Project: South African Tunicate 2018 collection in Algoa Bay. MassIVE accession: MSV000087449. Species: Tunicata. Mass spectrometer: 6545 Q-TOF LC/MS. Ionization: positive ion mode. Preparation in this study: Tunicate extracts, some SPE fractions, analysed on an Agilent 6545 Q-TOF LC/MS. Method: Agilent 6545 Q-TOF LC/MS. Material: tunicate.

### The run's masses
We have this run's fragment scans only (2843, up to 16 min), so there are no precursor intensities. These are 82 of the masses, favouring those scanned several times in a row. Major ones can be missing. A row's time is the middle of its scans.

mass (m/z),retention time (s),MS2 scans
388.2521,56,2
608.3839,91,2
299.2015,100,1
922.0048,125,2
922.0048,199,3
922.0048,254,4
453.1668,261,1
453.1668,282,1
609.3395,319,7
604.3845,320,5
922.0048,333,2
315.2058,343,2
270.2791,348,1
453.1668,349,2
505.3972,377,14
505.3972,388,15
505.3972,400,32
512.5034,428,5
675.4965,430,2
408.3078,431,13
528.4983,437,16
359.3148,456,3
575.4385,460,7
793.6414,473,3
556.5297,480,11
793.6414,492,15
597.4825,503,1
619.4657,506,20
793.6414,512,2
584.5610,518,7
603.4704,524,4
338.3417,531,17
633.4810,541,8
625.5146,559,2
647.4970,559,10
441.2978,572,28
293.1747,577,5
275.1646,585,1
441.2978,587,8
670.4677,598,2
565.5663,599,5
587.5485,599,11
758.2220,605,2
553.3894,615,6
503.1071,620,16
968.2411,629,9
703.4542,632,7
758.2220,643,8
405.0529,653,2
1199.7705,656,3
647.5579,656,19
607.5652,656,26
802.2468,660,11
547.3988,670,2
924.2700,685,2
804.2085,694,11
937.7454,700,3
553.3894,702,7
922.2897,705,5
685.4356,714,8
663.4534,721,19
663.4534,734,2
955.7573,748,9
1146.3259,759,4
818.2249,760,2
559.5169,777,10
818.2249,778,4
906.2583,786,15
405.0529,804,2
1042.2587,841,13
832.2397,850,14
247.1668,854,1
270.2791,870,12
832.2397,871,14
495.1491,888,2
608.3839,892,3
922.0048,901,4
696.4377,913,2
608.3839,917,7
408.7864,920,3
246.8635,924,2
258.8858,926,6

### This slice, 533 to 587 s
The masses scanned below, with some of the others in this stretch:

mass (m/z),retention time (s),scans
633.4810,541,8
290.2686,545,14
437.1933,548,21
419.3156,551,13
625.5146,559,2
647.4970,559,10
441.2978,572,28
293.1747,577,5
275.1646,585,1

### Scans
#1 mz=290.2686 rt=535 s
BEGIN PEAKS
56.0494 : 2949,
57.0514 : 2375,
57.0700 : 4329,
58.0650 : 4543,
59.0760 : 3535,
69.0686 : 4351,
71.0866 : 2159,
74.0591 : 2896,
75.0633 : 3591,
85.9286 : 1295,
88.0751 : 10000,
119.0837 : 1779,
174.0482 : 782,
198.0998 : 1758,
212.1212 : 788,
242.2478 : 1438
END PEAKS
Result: Likely formula C16H35NO3 ([M+H]+, ion C16H36NO3+).
Structure candidates for C16H32O3 [M+NH4]+, most likely first: 16-hydroxypalmitic acid, O=C(O)CCCCCCCCCCCCCCCO, p=11% | hydroxyhexadecanoate, CCCCCCCCCCCCCCC(O)C(=O)O, p=4% | not listed, p=85%
Peak assignments: 56.0494 = C3H6N+ | 57.0700 = C4H9+ | 58.0650 = C3H8N+ | 74.0591 = C3H8NO+ | 88.0751 = C4H10NO+ | 242.2478 = C15H32NO+ (CH4O2 lost)

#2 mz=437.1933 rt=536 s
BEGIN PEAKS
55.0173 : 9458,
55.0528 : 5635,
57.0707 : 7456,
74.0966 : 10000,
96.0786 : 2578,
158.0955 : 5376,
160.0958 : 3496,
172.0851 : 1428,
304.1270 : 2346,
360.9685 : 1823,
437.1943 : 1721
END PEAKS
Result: Tentative composition C24H30NaO6+. A better scan would help confirm this.

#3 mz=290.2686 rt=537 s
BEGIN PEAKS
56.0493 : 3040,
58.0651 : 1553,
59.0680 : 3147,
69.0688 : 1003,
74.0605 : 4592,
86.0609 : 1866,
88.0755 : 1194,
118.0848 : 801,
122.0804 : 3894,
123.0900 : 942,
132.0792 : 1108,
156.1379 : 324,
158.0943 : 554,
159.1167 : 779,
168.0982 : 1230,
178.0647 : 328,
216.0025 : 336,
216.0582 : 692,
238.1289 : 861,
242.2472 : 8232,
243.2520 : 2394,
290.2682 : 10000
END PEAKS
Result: [M+H]+ of C16H35NO3; a weak lead is N,N-bis(2-hydroxyethyl)dodecan-1-amine oxide, CCCCCCCCCCCC[N+]([O-])(CCO)CCO or something close to it. Class: Organonitrogen compounds.
Structure candidates for C16H35NO3 [M+H]+, most likely first: N,N-bis(2-hydroxyethyl)dodecan-1-amine oxide, CCCCCCCCCCCC[N+]([O-])(CCO)CCO, p=29% | not listed, p=71%
Peak assignments: 56.0493 = C3H6N+ | 58.0651 = C3H8N+ | 74.0605 = C3H8NO+ | 86.0609 = C4H8NO+ | 88.0755 = C4H10NO+ | 122.0804 = C4H12NO3+ | 242.2472 = C15H32NO+ (CH4O2 lost) | 290.2682 = C16H36NO3+ (precursor)

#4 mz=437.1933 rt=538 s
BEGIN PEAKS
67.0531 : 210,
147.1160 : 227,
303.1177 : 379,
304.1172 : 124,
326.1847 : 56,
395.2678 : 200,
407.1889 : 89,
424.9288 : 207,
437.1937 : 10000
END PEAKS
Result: Tentative composition C24H30NaO6+. A better scan would help confirm this.

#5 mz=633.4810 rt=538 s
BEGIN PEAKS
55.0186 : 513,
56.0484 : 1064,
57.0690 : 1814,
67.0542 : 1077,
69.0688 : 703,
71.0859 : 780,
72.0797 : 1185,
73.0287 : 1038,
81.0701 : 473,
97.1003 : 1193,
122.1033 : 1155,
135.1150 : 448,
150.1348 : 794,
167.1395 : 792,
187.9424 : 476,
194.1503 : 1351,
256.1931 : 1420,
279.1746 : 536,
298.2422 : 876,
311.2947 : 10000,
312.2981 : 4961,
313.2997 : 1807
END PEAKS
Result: Small ions: 97.1003 C7H13+, 73.0287 C3H5O2+, 71.0859 C5H11+, 67.0542 C5H7+, 57.0690 C4H9+, 55.0186 C3H3O+. Formula: undetermined. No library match.

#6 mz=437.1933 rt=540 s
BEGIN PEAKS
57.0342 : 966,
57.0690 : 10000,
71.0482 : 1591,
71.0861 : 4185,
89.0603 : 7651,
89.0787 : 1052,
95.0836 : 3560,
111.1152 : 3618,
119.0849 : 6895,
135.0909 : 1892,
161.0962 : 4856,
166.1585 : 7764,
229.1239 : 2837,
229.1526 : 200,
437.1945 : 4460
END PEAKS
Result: Tentative composition C24H30NaO6+. A better scan would help confirm this.
Peak assignments: 57.0342 = C3H5O+ | 57.0690 = C4H9+ | 71.0482 = C4H7O+ | 71.0861 = C5H11+ | 119.0849 = C9H11+ | 161.0962 = C11H13O+ | 437.1945 = C24H30NaO6+ (precursor)

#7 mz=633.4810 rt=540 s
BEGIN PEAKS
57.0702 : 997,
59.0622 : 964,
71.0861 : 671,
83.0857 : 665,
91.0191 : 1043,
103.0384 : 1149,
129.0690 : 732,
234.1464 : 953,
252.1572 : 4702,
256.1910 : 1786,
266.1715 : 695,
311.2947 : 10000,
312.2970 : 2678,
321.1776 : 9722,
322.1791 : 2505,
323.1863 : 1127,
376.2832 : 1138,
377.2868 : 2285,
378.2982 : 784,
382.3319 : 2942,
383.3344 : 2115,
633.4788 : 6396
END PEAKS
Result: Small ions: 129.0690 C10H9+, 103.0384 C4H7O3+, 83.0857 C6H11+, 71.0861 C5H11+, 57.0702 C4H9+. Formula: undetermined. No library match.

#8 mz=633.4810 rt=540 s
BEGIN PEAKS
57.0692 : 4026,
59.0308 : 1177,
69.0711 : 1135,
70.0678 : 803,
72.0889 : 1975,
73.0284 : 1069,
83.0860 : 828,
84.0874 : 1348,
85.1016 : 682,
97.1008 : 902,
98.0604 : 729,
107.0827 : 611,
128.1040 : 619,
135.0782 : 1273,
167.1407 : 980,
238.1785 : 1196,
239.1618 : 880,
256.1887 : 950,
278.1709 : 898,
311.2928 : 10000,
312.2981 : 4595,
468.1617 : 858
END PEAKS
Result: Small ions: 98.0604 C5H8NO+, 97.1008 C7H13+, 85.1016 C6H13+, 83.0860 C6H11+, 73.0284 C3H5O2+, 57.0692 C4H9+. Formula: undetermined. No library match.

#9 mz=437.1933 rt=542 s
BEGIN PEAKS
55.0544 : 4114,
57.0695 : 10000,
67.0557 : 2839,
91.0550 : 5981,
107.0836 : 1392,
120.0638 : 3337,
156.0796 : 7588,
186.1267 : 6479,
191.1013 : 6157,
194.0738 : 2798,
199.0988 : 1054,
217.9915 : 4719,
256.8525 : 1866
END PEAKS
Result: Tentative composition C24H30NaO6+. A better scan would help confirm this.

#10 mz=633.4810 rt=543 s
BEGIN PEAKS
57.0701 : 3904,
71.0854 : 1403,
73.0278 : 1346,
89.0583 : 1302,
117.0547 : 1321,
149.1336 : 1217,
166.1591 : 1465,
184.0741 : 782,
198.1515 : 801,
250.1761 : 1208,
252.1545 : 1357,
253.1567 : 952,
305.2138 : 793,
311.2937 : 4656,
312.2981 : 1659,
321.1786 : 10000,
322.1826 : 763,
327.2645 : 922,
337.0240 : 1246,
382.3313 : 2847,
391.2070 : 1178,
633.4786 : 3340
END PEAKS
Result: Tentative composition C35H66N2NaO6+.
Peak assignments: 57.0701 = C4H9+ | 71.0854 = C5H11+ | 73.0278 = C3H5O2+ | 117.0547 = C5H9O3+ | 166.1591 = C11H20N+ | 311.2937 = C20H39O2+ | 321.1786 = C15H26N2NaO4+ | 382.3313 = C23H44NO3+ | 391.2070 = C20H32NaO6+ | 633.4786 = C35H66N2NaO6+ (precursor)

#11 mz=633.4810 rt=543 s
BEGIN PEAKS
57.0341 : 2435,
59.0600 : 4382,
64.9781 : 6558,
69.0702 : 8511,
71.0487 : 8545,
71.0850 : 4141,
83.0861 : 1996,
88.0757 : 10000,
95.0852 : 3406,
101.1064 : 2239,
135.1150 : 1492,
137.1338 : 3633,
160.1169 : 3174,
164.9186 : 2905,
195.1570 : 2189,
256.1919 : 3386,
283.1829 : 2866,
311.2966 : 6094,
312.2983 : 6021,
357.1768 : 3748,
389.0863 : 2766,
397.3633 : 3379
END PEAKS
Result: Small ions: 101.1064 C5H13N2+, 95.0852 C7H11+, 88.0757 C4H10NO+, 83.0861 C6H11+, 71.0850 C5H11+, 69.0702 C5H9+, 59.0600 C2H7N2+, 57.0341 C3H5O+. Formula: undetermined. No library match.

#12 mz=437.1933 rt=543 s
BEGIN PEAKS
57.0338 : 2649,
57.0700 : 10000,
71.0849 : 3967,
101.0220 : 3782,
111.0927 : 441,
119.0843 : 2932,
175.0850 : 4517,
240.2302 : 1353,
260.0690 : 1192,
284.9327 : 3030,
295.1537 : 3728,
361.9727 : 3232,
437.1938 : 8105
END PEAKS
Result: Tentative composition C24H30NaO6+. A better scan would help confirm this.
Peak assignments: 57.0338 = C3H5O+ | 57.0700 = C4H9+ | 71.0849 = C5H11+ | 260.0690 = C14H12O5+• | 295.1537 = C16H23O5+ | 437.1938 = C24H30NaO6+ (precursor)

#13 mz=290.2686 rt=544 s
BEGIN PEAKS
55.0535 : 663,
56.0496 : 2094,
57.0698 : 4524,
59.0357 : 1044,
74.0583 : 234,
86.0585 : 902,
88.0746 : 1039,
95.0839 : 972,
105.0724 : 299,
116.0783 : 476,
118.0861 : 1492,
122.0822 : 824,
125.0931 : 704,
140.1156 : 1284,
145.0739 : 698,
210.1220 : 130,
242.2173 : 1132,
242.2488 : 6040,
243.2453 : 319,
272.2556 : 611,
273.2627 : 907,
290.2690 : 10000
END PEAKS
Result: Tentative composition C16H36NO3+. A better scan would help confirm this.
Peak assignments: 55.0535 = C4H7+ | 56.0496 = C3H6N+ | 57.0698 = C4H9+ | 118.0861 = C5H12NO2+ | 242.2488 = C15H32NO+ (CH4O2 lost) | 290.2690 = C16H36NO3+ (precursor)

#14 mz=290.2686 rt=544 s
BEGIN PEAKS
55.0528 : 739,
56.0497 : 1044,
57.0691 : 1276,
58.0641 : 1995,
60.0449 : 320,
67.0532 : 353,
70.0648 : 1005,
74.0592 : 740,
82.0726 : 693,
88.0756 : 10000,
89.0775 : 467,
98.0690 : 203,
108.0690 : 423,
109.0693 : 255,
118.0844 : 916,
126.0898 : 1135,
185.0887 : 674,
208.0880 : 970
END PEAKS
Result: Composition C16H36NO3+; not identified further. A better scan would help confirm this.
Structure candidates for C16H32O3 [M+NH4]+, most likely first: 16-hydroxypalmitic acid, O=C(O)CCCCCCCCCCCCCCCO, p=27% | hexadecaneperoxoic acid, CCCCCCCCCCCCCCCC(=O)OO, p=7% | not listed, p=66%
Peak assignments: 56.0497 = C3H6N+ | 57.0691 = C4H9+ | 58.0641 = C3H8N+ | 70.0648 = C4H8N+ | 74.0592 = C3H8NO+ | 88.0756 = C4H10NO+

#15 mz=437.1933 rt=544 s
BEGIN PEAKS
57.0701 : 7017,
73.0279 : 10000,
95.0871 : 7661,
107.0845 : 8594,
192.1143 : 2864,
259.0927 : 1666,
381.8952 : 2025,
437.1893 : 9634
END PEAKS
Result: Small ions: 73.0279 C3H5O2+, 57.0701 C4H9+. Formula: undetermined. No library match.

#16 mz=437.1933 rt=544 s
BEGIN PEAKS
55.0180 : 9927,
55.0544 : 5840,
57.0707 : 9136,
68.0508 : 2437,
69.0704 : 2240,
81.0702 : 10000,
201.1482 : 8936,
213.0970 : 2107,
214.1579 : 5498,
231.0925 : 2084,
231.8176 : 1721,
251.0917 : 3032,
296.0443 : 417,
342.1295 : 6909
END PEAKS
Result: Tentative composition C24H30NaO6+. A better scan would help confirm this.
Peak assignments: 55.0180 = C3H3O+ | 55.0544 = C4H7+ | 57.0707 = C4H9+ | 69.0704 = C5H9+ | 81.0702 = C6H9+ | 201.1482 = C11H21O3+ | 251.0917 = C13H15O5+

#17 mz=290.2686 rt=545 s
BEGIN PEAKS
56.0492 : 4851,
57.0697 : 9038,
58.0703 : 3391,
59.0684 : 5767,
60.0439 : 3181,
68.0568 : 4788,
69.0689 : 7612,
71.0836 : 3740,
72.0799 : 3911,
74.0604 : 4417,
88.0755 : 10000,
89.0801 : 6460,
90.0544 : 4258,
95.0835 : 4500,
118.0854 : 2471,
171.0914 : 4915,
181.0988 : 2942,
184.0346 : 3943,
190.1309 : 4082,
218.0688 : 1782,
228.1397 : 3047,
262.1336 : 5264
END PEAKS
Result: Tentative composition C16H36NO3+. Much of the strong signal is not assigned to this ion.

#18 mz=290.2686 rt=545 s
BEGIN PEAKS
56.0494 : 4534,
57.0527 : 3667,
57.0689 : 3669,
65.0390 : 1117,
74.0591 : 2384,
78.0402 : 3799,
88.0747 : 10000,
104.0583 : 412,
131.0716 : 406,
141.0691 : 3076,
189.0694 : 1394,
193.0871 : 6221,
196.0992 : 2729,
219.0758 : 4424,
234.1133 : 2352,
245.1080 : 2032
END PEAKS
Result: Tentative composition C16H36NO3+. A better scan would help confirm this. Much of the strong signal is not assigned to this ion.

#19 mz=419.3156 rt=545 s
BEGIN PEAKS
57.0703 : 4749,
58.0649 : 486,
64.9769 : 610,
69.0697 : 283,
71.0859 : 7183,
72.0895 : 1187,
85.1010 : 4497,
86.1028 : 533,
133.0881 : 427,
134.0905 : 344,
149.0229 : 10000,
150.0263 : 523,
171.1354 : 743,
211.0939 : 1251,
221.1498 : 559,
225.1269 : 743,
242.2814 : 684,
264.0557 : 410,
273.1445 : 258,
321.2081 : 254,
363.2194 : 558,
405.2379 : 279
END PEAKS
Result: Candidate ion formulas, none certain: C26H43O4+ 0.77. If right, neutral C26H42O4, [M+H]+. If C26H43O4+: fragment formulas: 225.1269 C16H17O+, 149.0229 C8H5O3+, 85.1010 C6H13+, 71.0859 C5H11+, 57.0703 C4H9+. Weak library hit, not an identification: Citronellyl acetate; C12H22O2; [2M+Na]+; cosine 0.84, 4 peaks.

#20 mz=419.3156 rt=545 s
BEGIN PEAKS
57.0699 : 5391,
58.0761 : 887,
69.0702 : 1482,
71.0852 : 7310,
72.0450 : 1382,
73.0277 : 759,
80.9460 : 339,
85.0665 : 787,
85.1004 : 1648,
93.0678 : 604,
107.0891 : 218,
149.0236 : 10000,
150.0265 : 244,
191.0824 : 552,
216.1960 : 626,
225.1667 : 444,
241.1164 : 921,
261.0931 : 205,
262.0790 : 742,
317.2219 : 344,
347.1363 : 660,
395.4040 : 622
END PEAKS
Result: Small ions: 85.1004 C6H13+, 73.0277 C3H5O2+, 72.0450 C3H6NO+, 71.0852 C5H11+, 69.0702 C5H9+, 57.0699 C4H9+. Formula: undetermined. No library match.

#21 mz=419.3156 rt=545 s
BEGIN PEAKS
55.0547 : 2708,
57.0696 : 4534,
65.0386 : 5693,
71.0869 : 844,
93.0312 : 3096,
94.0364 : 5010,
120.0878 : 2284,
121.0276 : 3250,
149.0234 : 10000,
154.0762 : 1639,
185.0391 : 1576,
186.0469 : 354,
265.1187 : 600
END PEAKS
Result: [M+H]+ of C26H42O4; a weak lead is Diisononyl phthalate, CC(C)CCCCCCOC(=O)c1ccccc1C(=O)OCCCCCCC(C)C or something close to it. Class: Benzene and substituted derivatives.
Peak assignments: 55.0547 = C4H7+ | 57.0696 = C4H9+ | 65.0386 = C5H5+ | 121.0276 = C7H5O2+ | 149.0234 = C8H5O3+

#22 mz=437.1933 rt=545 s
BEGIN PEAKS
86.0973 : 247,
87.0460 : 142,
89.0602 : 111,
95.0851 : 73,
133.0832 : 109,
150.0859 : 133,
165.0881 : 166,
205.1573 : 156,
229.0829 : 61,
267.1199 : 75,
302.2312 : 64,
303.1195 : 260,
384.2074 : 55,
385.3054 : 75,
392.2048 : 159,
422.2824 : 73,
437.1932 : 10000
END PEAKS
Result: Small ions: 95.0851 C7H11+, 89.0602 C4H9O2+, 86.0973 C5H12N+. Formula: undetermined. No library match.

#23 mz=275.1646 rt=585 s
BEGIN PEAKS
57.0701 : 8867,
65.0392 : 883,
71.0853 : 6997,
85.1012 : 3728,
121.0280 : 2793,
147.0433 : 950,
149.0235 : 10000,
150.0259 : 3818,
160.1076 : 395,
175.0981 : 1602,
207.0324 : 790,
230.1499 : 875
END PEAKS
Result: Composition C17H23O3+; not identified further. Class: Benzene and substituted derivatives.
Peak assignments: 57.0701 = C4H9+ | 65.0392 = C5H5+ | 71.0853 = C5H11+ | 85.1012 = C6H13+ | 121.0280 = C7H5O2+ | 147.0433 = C9H7O2+ | 149.0235 = C8H5O3+

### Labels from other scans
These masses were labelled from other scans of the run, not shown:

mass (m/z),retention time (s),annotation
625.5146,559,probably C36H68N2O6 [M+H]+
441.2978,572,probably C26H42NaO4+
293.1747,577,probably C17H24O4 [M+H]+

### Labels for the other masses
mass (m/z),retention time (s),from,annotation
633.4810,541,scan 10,tentatively C35H66N2NaO6+
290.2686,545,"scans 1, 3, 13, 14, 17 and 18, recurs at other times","tentatively N,N-bis(2-hydroxyethyl)dodecan-1-amine oxide or an isomer, C16H35NO3 [M+H]+, usually a lab contaminant (perhaps background, or a peak's tail)"
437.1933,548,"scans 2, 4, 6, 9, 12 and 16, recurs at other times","tentatively C24H30NaO6+ (perhaps background, or a peak's tail)"
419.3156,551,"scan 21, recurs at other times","tentatively Diisononyl phthalate or an isomer, C26H42O4 [M+H]+, usually a lab contaminant (perhaps background, or a peak's tail)"
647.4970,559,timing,probably [M+Na]+ of the molecule that gives 625.5146 (C36H68N2O6)
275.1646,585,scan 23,C17H23O3+

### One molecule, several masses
- At 559 s, 2 masses probably come from one molecule, C36H68N2O6: 625.5146 [M+H]+ and 647.4970 [M+Na]+.